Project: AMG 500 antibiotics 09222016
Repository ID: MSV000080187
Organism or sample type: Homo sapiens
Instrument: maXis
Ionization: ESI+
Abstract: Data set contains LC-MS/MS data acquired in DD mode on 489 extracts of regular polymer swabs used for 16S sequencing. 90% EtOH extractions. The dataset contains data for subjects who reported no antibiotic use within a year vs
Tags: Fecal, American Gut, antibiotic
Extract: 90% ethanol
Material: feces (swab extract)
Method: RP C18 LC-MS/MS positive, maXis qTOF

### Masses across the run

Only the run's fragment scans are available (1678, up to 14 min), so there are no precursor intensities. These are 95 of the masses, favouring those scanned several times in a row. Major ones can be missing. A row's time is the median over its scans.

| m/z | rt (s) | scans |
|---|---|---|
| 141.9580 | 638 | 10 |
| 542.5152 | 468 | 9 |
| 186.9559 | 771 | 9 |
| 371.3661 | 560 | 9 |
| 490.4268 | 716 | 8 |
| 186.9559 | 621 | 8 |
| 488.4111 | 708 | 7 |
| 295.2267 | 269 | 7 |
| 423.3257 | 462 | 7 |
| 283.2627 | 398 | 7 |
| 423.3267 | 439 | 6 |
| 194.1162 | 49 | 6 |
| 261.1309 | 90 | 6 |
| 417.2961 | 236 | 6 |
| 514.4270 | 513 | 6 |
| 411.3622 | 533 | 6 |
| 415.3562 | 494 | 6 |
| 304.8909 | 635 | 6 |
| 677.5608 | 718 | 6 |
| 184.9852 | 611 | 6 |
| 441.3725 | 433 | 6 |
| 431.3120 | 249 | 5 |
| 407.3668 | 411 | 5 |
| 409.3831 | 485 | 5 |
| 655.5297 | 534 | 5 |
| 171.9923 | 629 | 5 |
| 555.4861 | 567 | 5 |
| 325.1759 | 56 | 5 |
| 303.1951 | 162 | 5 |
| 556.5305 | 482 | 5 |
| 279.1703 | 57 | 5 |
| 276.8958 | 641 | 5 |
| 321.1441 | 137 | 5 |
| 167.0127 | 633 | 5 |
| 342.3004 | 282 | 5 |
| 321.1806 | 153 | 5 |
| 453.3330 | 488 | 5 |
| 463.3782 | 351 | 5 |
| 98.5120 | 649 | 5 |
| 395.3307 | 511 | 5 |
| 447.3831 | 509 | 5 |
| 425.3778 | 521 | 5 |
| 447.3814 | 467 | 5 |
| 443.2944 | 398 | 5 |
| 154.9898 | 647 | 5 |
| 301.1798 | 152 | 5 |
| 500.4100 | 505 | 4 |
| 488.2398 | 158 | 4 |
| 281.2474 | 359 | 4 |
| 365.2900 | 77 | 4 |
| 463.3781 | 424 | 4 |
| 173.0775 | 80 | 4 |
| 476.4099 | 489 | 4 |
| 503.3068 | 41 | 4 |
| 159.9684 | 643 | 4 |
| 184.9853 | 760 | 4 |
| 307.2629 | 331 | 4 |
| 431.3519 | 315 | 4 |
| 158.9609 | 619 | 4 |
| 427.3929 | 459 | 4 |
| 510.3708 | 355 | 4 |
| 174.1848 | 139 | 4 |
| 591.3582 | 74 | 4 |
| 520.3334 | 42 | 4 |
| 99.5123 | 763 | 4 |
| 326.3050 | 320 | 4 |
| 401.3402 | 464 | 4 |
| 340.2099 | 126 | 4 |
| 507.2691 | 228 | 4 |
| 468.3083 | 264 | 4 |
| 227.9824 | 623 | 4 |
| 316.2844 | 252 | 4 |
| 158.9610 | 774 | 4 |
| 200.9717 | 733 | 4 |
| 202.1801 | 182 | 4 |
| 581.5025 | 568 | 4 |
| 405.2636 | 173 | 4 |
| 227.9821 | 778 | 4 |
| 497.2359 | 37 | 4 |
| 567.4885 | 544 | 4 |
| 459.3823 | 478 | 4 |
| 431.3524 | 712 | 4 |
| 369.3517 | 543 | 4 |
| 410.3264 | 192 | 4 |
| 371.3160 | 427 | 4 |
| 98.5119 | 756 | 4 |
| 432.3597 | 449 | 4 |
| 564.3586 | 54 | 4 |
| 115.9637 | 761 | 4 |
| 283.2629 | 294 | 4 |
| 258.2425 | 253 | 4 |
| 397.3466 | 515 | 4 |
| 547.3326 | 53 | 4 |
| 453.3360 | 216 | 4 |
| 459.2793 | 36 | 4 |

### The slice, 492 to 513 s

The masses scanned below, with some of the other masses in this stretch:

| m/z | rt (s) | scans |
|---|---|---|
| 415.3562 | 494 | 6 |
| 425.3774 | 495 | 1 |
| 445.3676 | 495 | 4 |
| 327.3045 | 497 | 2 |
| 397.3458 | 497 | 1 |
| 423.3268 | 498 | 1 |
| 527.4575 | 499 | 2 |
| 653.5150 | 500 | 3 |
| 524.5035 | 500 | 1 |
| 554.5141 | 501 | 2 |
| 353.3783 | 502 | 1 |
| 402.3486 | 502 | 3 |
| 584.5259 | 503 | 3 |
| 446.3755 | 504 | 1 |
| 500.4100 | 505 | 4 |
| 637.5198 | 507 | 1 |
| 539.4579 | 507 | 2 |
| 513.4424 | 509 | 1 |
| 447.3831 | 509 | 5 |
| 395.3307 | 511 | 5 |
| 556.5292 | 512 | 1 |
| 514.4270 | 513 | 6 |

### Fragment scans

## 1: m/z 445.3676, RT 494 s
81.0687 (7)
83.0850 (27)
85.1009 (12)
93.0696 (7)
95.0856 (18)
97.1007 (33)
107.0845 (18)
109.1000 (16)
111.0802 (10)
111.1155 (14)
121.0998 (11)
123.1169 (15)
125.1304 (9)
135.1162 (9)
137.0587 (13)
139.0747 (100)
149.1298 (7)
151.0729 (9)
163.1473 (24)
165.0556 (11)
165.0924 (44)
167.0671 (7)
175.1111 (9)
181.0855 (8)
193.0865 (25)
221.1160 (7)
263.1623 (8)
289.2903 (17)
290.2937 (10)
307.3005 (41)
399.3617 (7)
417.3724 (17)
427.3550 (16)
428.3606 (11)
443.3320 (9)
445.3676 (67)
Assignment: Composition C29H49O3+; not identified further. (p = 0.98).
Annotated peaks: 81.0687 C6H9+; 83.0850 C6H11+; 85.1009 C6H13+; 93.0696 C7H9+; 95.0856 C7H11+; 97.1007 C7H13+; 107.0845 C8H11+; 109.1000 C8H13+; 111.0802 C7H11O+; 111.1155 C8H15+; 121.0998 C9H13+; 123.1169 C9H15+; 135.1162 C10H15+; 137.0587 C8H9O2+; 139.0747 C8H11O2+; 163.1473 C12H19+; 175.1111 C12H15O+; 181.0855 C10H13O3+; 221.1160 C13H17O3+; 263.1623 C16H23O3+ loss of C13H26; 399.3617 C28H47O+ loss of CH2O2; 417.3724 C28H49O2+ loss of CO; 427.3550 C29H47O2+ loss of H2O; 445.3676 C29H49O3+ (precursor)
Possible structures for C29H48O3 [M+H]+ (probability): CC(=CCC1=C(C)C(=O)C2(C)OC2(C)C1=O)CCCC(C)CCCC(C)CCCC(C)C, p=7%; Cc1c(C)c2c(c(C=O)c1O)CCC(C)(CCCC(C)CCCC(C)CCCC(C)C)O2, p=4%; something else, p=89%

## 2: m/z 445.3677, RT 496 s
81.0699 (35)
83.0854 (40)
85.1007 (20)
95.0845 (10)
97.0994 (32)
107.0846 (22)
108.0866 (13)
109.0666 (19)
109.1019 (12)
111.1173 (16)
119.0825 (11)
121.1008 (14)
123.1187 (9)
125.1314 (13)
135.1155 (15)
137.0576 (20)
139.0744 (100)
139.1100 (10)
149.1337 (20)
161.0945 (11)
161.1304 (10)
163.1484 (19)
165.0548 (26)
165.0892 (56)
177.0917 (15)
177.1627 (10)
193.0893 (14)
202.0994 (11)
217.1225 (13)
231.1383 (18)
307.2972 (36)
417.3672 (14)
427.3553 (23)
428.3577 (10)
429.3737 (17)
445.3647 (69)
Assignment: Composition C29H49O3+; not identified further. (p = 0.94).
Annotated peaks: 81.0699 C6H9+; 83.0854 C6H11+; 85.1007 C6H13+; 95.0845 C7H11+; 107.0846 C8H11+; 111.1173 C8H15+; 121.1008 C9H13+; 125.1314 C9H17+; 135.1155 C10H15+; 139.0744 C8H11O2+; 161.0945 C11H13O+; 163.1484 C12H19+; 165.0548 C9H9O3+; 177.1627 C13H21+; 307.2972 C21H39O+ loss of C8H10O2; 427.3553 C29H47O2+ loss of H2O; 445.3647 C29H49O3+ (precursor)

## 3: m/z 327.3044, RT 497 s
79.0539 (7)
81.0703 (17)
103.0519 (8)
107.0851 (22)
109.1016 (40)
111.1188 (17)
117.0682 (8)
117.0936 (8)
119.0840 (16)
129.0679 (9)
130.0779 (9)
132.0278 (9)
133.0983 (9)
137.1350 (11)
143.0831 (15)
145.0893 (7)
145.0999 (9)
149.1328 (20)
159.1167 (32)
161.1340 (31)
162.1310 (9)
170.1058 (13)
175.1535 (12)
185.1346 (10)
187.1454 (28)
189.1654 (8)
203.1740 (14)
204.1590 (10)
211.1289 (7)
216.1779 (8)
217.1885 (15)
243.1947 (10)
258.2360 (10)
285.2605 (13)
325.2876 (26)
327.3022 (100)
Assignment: Composition C24H39+; not identified further.

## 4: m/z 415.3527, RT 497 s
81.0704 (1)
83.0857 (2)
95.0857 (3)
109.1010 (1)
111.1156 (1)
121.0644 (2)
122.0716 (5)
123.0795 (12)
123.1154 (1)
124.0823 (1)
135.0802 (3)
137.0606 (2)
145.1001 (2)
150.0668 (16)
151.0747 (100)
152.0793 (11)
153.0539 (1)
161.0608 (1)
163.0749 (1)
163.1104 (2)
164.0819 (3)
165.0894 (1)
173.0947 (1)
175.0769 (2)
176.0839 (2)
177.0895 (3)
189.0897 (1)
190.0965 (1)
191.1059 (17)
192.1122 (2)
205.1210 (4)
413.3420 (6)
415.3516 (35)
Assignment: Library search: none. Formula candidates: C23H47N2O4+ 0.67. If right, neutral C23H46N2O4, [M+H]+. If C23H47N2O4+: assigned product ions: 205.1210 C13H17O2+, 191.1059 C12H15O2+, 151.0747 C9H11O2+, 123.0795 C8H11O+.

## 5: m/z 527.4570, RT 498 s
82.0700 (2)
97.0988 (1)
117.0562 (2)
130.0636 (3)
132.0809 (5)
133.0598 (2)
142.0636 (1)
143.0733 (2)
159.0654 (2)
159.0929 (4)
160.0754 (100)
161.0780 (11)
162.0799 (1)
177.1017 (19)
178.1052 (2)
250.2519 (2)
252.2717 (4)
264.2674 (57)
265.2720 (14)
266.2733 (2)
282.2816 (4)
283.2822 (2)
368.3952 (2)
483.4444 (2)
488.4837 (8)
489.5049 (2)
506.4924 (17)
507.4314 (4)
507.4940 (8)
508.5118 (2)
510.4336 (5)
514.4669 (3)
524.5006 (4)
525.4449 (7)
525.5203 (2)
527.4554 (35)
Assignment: [M+H]+ of C34H58N2O2; a weak lead is N-lignoceroyl-5-hydroxytryptamide, CCCCCCCCCCCCCCCCCCCCCCCC(=O)NCCc1c[nH]c2ccc(O)cc12 or something close to it. (p = 0.55). Class: Indoles and derivatives.
Annotated peaks: 132.0809 C9H10N+; 160.0754 C10H10NO+; 177.1017 C10H13N2O+; 264.2674 C18H34N+; 527.4554 C34H59N2O2+ (precursor)

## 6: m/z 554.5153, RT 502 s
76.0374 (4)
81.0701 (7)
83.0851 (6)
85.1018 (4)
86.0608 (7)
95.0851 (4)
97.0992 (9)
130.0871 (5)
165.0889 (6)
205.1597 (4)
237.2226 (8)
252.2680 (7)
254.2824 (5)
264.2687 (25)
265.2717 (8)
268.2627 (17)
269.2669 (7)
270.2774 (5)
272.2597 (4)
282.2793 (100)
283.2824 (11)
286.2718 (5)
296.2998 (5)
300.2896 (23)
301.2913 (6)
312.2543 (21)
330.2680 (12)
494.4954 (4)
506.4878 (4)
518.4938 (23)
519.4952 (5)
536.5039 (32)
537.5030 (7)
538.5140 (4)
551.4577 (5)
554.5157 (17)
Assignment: C34H68NO4+; most likely C34H67NO4 as [M+H]+. No structure assigned. (p = 0.88).
Annotated peaks: 81.0701 C6H9+; 83.0851 C6H11+; 85.1018 C6H13+; 252.2680 C17H34N+; 254.2824 C17H36N+; 264.2687 C18H34N+; 268.2627 C17H34NO+; 270.2774 C17H36NO+; 282.2793 C18H36NO+; 286.2718 C17H36NO2+; 300.2896 C18H38NO2+; 536.5039 C34H66NO3+ loss of H2O; 554.5157 C34H68NO4+ (precursor)

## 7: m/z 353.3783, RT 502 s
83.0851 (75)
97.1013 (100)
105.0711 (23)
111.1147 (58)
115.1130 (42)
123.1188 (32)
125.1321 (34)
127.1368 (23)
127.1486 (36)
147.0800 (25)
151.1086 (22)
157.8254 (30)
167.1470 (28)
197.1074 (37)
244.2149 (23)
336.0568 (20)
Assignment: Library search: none. No formula scored well. Small ions: 125.1321 C9H17+, 97.1013 C7H13+, 83.0851 C6H11+.

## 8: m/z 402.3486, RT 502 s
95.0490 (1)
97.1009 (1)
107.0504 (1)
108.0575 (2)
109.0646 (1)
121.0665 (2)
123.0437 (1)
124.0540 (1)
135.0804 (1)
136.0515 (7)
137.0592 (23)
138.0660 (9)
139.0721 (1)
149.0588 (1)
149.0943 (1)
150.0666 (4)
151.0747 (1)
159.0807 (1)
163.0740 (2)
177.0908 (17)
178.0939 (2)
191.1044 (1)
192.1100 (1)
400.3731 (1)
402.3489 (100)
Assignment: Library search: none. No formula scored well. Small ions: 123.0437 C7H7O2+, 109.0646 C7H9O+.

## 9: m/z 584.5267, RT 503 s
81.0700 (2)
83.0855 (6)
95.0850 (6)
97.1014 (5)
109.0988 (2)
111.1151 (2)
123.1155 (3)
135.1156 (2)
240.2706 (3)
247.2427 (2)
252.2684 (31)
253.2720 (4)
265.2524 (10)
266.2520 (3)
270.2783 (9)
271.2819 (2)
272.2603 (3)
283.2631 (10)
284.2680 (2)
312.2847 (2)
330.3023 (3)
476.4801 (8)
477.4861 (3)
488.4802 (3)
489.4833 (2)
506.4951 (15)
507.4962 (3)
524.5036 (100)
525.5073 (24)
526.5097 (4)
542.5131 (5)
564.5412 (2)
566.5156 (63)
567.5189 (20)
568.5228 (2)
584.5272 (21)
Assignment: C35H70NO5+; most likely C35H69NO5 as [M+H]+. No structure assigned. (p = 0.97).
Annotated peaks: 83.0855 C6H11+; 95.0850 C7H11+; 97.1014 C7H13+; 252.2684 C17H34N+; 265.2524 C18H33O+; 270.2783 C17H36NO+; 283.2631 C18H35O2+; 476.4801 C32H62NO+ loss of C3H8O4; 524.5036 C33H66NO3+ loss of C2H4O2; 542.5131 C33H68NO4+ loss of C2H2O; 584.5272 C35H70NO5+ (precursor)

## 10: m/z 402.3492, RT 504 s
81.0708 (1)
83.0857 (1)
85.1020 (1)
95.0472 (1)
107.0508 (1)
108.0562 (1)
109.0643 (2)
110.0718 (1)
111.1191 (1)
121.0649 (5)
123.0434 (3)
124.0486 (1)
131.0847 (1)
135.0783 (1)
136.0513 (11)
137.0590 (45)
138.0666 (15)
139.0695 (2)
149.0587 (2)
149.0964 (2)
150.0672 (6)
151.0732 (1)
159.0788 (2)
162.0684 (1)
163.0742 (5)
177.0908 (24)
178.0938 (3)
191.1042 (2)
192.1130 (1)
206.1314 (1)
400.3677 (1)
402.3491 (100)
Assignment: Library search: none. Formula candidates: C23H49NO2P+ 0.09. Small ions: 123.0434 C7H7O2+, 121.0649 C8H9O+.

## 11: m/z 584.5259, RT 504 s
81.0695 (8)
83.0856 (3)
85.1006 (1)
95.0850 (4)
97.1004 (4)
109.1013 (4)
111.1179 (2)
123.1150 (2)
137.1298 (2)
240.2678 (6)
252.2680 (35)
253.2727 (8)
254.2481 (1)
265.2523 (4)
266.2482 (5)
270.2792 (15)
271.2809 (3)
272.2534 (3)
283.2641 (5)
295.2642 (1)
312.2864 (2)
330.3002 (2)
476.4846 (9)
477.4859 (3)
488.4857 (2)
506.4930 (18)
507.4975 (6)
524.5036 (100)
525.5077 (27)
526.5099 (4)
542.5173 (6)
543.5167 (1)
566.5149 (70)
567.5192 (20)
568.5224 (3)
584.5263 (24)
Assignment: C35H70NO5+; most likely C35H69NO5 as [M+H]+. No structure assigned. (p = 0.98).
Annotated peaks: 81.0695 C6H9+; 240.2678 C16H34N+; 252.2680 C17H34N+; 270.2792 C17H36NO+; 506.4930 C33H64NO2+ loss of C2H6O3; 524.5036 C33H66NO3+ loss of C2H4O2; 584.5263 C35H70NO5+ (precursor)

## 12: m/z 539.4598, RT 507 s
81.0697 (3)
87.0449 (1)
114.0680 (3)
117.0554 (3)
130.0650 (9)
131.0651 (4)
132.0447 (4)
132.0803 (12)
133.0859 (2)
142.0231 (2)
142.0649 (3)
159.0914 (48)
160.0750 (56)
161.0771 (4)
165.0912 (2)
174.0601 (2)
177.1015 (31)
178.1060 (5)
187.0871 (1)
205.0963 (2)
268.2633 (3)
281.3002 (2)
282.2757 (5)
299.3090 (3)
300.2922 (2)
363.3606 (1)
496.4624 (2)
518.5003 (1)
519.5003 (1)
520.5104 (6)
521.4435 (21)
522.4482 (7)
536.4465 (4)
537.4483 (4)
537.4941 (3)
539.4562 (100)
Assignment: C35H59N2O2+; most likely C35H58N2O2 as [M+H]+. No structure assigned. (p = 0.93). Class: Indoles and derivatives.
Annotated peaks: 81.0697 C6H9+; 130.0650 C9H8N+; 132.0447 C8H6NO+; 132.0803 C9H10N+; 142.0649 C10H8N+; 159.0914 C10H11N2+; 160.0750 C10H10NO+; 177.1015 C10H13N2O+; 268.2633 C17H34NO+; 521.4435 C35H57N2O+ loss of H2O; 539.4562 C35H59N2O2+ (precursor)

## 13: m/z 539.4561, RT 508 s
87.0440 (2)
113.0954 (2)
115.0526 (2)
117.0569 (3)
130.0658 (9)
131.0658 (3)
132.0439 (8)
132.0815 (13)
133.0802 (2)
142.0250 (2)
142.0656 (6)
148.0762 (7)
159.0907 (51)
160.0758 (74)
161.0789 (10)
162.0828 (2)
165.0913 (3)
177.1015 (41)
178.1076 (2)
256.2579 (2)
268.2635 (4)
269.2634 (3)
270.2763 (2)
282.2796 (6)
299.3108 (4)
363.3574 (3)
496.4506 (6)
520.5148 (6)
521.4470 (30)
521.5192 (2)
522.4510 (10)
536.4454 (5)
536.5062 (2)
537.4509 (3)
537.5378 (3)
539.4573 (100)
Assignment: C35H59N2O2+; most likely C35H58N2O2 as [M+H]+. No structure assigned. (p = 0.93). Class: Indoles and derivatives.
Annotated peaks: 132.0439 C8H6NO+; 159.0907 C10H11N2+; 160.0758 C10H10NO+; 177.1015 C10H13N2O+; 268.2635 C17H34NO+; 496.4506 C34H58NO+ loss of HNCO; 539.4573 C35H59N2O2+ (precursor)

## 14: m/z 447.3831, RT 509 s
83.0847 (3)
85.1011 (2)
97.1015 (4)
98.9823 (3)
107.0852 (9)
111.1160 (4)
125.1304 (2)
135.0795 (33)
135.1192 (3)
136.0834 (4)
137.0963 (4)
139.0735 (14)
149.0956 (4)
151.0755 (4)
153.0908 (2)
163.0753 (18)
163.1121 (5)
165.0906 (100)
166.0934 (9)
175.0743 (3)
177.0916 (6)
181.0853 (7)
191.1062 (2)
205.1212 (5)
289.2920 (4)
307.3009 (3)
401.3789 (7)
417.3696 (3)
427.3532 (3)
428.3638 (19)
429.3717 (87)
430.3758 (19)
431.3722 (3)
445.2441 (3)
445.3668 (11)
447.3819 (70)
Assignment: Composition C29H51O3+; not identified further. (p = 1.00). Class: Prenol lipids.
Annotated peaks: 107.0852 C8H11+; 111.1160 C8H15+; 135.0795 C9H11O+; 137.0963 C9H13O+; 151.0755 C9H11O2+; 163.0753 C10H11O2+; 163.1121 C11H15O+; 165.0906 C10H13O2+; 181.0853 C10H13O3+; 205.1212 C13H17O2+; 428.3638 C29H48O2+•; 429.3717 C29H49O2+ loss of H2O; 447.3819 C29H51O3+ (precursor)

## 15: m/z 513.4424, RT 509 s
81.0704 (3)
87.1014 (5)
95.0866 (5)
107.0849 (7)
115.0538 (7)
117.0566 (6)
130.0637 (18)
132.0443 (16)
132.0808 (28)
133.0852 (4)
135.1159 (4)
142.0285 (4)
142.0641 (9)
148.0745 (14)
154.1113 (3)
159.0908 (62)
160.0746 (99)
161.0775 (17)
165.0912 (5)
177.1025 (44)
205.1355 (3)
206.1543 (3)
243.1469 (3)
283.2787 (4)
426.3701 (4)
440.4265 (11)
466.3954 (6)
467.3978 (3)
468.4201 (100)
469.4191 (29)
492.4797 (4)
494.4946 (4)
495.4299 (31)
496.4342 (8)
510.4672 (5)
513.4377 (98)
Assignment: [M+H]+ of C33H56N2O2; a weak lead is N-[2-(5-hydroxy-1H-indol-3-yl)ethyl]tricosanamide, CCCCCCCCCCCCCCCCCCCCCCC(=O)NCCc1c[nH]c2ccc(O)cc12 or something close to it. (p = 0.68). Class: Indoles and derivatives.
Annotated peaks: 107.0849 C8H11+; 115.0538 C9H7+; 130.0637 C9H8N+; 132.0443 C8H6NO+; 132.0808 C9H10N+; 142.0641 C10H8N+; 148.0745 C9H10NO+; 159.0908 C10H11N2+; 160.0746 C10H10NO+; 165.0912 C10H13O2+; 177.1025 C10H13N2O+; 468.4201 C32H54NO+ loss of CH3NO; 495.4299 C33H55N2O+ loss of H2O; 513.4377 C33H57N2O2+ (precursor)

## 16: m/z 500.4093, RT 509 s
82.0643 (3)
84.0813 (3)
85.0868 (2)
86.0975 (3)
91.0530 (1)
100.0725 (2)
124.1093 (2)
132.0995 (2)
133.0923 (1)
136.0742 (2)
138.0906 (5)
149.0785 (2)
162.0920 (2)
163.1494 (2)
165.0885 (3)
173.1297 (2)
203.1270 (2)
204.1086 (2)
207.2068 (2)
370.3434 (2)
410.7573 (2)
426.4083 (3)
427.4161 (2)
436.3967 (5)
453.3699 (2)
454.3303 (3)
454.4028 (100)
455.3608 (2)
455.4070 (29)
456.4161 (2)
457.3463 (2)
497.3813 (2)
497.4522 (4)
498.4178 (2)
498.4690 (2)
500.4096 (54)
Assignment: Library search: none. Formula candidates: C32H54NO3+ 0.62. If right, neutral C32H53NO3, [M+H]+. If C32H54NO3+: peaks explained: 454.4028 C31H52NO+, 138.0906 C8H12NO+. Neutral losses: CH2O2 to 454.4028.

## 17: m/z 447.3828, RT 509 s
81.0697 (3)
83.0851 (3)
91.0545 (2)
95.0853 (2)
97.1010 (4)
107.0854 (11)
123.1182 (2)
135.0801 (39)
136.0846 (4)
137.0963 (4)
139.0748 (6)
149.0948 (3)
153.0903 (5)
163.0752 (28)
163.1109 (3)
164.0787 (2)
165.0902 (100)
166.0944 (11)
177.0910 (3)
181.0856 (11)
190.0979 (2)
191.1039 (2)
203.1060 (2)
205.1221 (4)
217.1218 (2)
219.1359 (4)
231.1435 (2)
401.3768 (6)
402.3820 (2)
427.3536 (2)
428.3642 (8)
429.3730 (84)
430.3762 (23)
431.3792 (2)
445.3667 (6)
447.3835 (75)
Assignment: Composition C29H51O3+; not identified further. (p = 1.00).
Annotated peaks: 107.0854 C8H11+; 135.0801 C9H11O+; 139.0748 C8H11O2+; 153.0903 C9H13O2+; 163.0752 C10H11O2+; 165.0902 C10H13O2+; 181.0856 C10H13O3+; 401.3768 C28H49O+ loss of CH2O2; 429.3730 C29H49O2+ loss of H2O; 447.3835 C29H51O3+ (precursor)

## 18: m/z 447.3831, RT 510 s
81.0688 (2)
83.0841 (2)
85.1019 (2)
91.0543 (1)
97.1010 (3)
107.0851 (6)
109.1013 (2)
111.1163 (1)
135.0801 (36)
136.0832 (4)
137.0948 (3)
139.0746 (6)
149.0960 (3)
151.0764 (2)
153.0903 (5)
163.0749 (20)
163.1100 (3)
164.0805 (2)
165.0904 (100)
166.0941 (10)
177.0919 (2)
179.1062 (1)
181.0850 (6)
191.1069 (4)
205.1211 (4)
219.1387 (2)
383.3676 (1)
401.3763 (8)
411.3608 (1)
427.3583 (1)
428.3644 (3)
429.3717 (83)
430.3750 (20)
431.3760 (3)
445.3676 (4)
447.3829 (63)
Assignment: Composition C29H51O3+; not identified further. (p = 1.00).
Annotated peaks: 107.0851 C8H11+; 135.0801 C9H11O+; 139.0746 C8H11O2+; 153.0903 C9H13O2+; 163.0749 C10H11O2+; 165.0904 C10H13O2+; 181.0850 C10H13O3+; 205.1211 C13H17O2+; 401.3763 C28H49O+ loss of CH2O2; 429.3717 C29H49O2+ loss of H2O; 447.3829 C29H51O3+ (precursor)

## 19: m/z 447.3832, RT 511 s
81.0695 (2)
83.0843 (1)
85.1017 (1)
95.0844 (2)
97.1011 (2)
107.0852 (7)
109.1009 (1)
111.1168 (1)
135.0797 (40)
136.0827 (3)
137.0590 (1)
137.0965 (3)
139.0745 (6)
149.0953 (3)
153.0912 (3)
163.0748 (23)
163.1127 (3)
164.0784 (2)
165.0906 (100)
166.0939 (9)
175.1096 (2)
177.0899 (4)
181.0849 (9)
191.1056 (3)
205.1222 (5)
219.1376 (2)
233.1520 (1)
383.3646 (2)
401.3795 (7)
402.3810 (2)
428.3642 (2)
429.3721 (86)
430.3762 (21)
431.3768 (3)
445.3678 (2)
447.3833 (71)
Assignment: Composition C29H51O3+; not identified further. (p = 1.00). Class: Prenol lipids.
Annotated peaks: 107.0852 C8H11+; 135.0797 C9H11O+; 139.0745 C8H11O2+; 163.0748 C10H11O2+; 165.0906 C10H13O2+; 177.0899 C11H13O2+; 181.0849 C10H13O3+; 205.1222 C13H17O2+; 429.3721 C29H49O2+ loss of H2O; 447.3833 C29H51O3+ (precursor)

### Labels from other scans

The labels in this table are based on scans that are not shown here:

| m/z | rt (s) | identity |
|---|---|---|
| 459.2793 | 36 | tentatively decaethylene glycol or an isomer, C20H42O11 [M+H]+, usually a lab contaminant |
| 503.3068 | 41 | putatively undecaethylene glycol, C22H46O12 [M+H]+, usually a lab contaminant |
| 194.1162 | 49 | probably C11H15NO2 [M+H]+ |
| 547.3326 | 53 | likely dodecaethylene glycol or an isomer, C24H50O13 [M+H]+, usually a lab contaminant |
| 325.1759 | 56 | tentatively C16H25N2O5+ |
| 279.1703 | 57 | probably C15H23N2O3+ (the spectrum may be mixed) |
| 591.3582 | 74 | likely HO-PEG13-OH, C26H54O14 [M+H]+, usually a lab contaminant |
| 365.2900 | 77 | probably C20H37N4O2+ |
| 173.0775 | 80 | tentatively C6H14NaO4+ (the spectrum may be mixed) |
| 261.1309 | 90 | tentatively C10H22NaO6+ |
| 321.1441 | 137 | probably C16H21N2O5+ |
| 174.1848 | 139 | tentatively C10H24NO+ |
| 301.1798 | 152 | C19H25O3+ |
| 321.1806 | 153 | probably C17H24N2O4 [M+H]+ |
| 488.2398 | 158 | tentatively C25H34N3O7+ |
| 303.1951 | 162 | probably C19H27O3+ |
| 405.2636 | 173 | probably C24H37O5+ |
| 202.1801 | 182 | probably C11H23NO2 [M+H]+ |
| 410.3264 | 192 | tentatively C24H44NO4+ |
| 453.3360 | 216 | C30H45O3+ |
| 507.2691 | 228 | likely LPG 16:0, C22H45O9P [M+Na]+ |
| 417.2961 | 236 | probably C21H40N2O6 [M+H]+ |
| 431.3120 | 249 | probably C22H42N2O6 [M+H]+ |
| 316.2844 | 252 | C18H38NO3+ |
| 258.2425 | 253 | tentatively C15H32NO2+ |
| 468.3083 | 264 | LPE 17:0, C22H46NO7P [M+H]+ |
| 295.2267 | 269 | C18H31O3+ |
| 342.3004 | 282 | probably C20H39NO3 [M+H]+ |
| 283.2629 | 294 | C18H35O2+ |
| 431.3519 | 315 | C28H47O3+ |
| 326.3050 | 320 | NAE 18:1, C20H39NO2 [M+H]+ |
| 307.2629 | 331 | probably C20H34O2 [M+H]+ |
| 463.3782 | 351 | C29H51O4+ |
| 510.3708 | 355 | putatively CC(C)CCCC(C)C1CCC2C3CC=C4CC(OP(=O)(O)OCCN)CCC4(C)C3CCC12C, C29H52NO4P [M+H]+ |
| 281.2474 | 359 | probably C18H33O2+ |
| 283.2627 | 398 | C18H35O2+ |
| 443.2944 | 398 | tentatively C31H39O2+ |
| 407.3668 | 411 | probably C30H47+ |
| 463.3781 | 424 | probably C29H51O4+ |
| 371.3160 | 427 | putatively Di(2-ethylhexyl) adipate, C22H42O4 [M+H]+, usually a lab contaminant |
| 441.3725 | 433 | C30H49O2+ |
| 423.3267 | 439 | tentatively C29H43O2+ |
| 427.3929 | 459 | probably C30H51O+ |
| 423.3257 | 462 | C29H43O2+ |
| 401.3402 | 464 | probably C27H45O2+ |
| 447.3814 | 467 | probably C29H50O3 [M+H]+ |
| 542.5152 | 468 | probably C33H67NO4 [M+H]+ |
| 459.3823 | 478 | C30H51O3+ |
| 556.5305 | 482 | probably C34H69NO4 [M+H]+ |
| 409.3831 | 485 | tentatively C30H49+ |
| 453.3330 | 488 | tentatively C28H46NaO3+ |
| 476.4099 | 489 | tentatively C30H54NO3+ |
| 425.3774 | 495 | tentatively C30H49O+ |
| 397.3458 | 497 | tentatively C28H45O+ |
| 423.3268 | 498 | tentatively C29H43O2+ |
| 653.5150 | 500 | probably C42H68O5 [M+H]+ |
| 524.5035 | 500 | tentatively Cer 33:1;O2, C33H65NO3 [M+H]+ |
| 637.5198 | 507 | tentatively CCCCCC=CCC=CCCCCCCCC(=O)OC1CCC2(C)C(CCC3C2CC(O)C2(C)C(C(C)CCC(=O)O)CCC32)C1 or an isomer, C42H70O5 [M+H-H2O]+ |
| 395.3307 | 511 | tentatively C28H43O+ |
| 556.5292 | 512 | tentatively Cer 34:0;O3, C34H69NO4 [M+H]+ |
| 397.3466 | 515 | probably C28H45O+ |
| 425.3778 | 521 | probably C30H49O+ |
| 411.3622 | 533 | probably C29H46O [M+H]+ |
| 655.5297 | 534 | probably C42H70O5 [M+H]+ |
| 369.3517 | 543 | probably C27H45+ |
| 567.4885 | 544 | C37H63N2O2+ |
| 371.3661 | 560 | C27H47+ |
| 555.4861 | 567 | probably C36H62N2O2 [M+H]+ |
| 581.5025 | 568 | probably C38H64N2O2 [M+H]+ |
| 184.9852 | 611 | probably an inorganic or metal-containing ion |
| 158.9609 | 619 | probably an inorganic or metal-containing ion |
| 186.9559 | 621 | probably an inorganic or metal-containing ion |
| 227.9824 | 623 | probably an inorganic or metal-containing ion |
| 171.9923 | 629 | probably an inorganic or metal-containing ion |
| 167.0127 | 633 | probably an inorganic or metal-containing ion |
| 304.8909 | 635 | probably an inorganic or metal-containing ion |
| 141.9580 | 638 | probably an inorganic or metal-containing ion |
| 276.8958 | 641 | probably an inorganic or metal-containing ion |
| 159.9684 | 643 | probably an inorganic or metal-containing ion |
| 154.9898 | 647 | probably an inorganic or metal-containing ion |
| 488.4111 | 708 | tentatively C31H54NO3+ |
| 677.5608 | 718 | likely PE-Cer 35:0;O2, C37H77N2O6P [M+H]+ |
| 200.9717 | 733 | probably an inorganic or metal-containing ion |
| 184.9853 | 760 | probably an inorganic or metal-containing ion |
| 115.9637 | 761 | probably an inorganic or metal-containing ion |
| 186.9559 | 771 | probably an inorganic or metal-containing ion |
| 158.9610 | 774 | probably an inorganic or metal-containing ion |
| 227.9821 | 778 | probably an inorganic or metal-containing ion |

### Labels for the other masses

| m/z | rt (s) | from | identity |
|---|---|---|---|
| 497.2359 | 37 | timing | probably [M+K]+ of the molecule that gives 459.2793 (tentatively decaethylene glycol or an isomer), usually a lab contaminant |
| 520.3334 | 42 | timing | probably [M+NH4]+ of the molecule that gives 503.3068 (putatively undecaethylene glycol), usually a lab contaminant |
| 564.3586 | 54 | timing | probably [M+NH4]+ of the molecule that gives 547.3326 (likely dodecaethylene glycol or an isomer), usually a lab contaminant |
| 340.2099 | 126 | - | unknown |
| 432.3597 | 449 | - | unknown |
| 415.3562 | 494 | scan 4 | unknown |
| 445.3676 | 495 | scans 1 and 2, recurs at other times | C29H49O3+ (perhaps background, or a peak's tail) |
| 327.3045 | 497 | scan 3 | probably C24H39+ |
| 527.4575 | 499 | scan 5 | tentatively N-lignoceroyl-5-hydroxytryptamide or an isomer, C34H58N2O2 [M+H]+ |
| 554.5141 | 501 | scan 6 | probably C34H67NO4 [M+H]+ |
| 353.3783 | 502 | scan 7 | unknown |
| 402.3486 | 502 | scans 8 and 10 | unknown |
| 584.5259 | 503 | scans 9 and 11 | probably C35H69NO5 [M+H]+ |
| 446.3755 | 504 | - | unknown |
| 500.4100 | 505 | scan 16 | unknown |
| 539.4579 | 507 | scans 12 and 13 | probably C35H58N2O2 [M+H]+ |
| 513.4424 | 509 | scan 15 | tentatively N-[2-(5-hydroxy-1H-indol-3-yl)ethyl]tricosanamide or an isomer, C33H56N2O2 [M+H]+ |
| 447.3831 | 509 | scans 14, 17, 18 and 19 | C29H51O3+ |
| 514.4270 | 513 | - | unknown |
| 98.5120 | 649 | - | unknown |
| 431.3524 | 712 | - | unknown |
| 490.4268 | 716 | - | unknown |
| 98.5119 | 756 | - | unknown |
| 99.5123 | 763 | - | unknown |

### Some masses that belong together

- At 36 s, 2 masses probably come from one molecule, tentatively decaethylene glycol or an isomer (C20H42O11), usually a lab contaminant: 459.2793 [M+H]+ and 497.2359 [M+K]+.
- At 41 s, 2 masses probably come from one molecule, putatively undecaethylene glycol (C22H46O12), usually a lab contaminant: 503.3068 [M+H]+ and 520.3334 [M+NH4]+.
- At 53 s, 2 masses probably come from one molecule, likely dodecaethylene glycol or an isomer (C24H50O13), usually a lab contaminant: 547.3326 [M+H]+ and 564.3586 [M+NH4]+.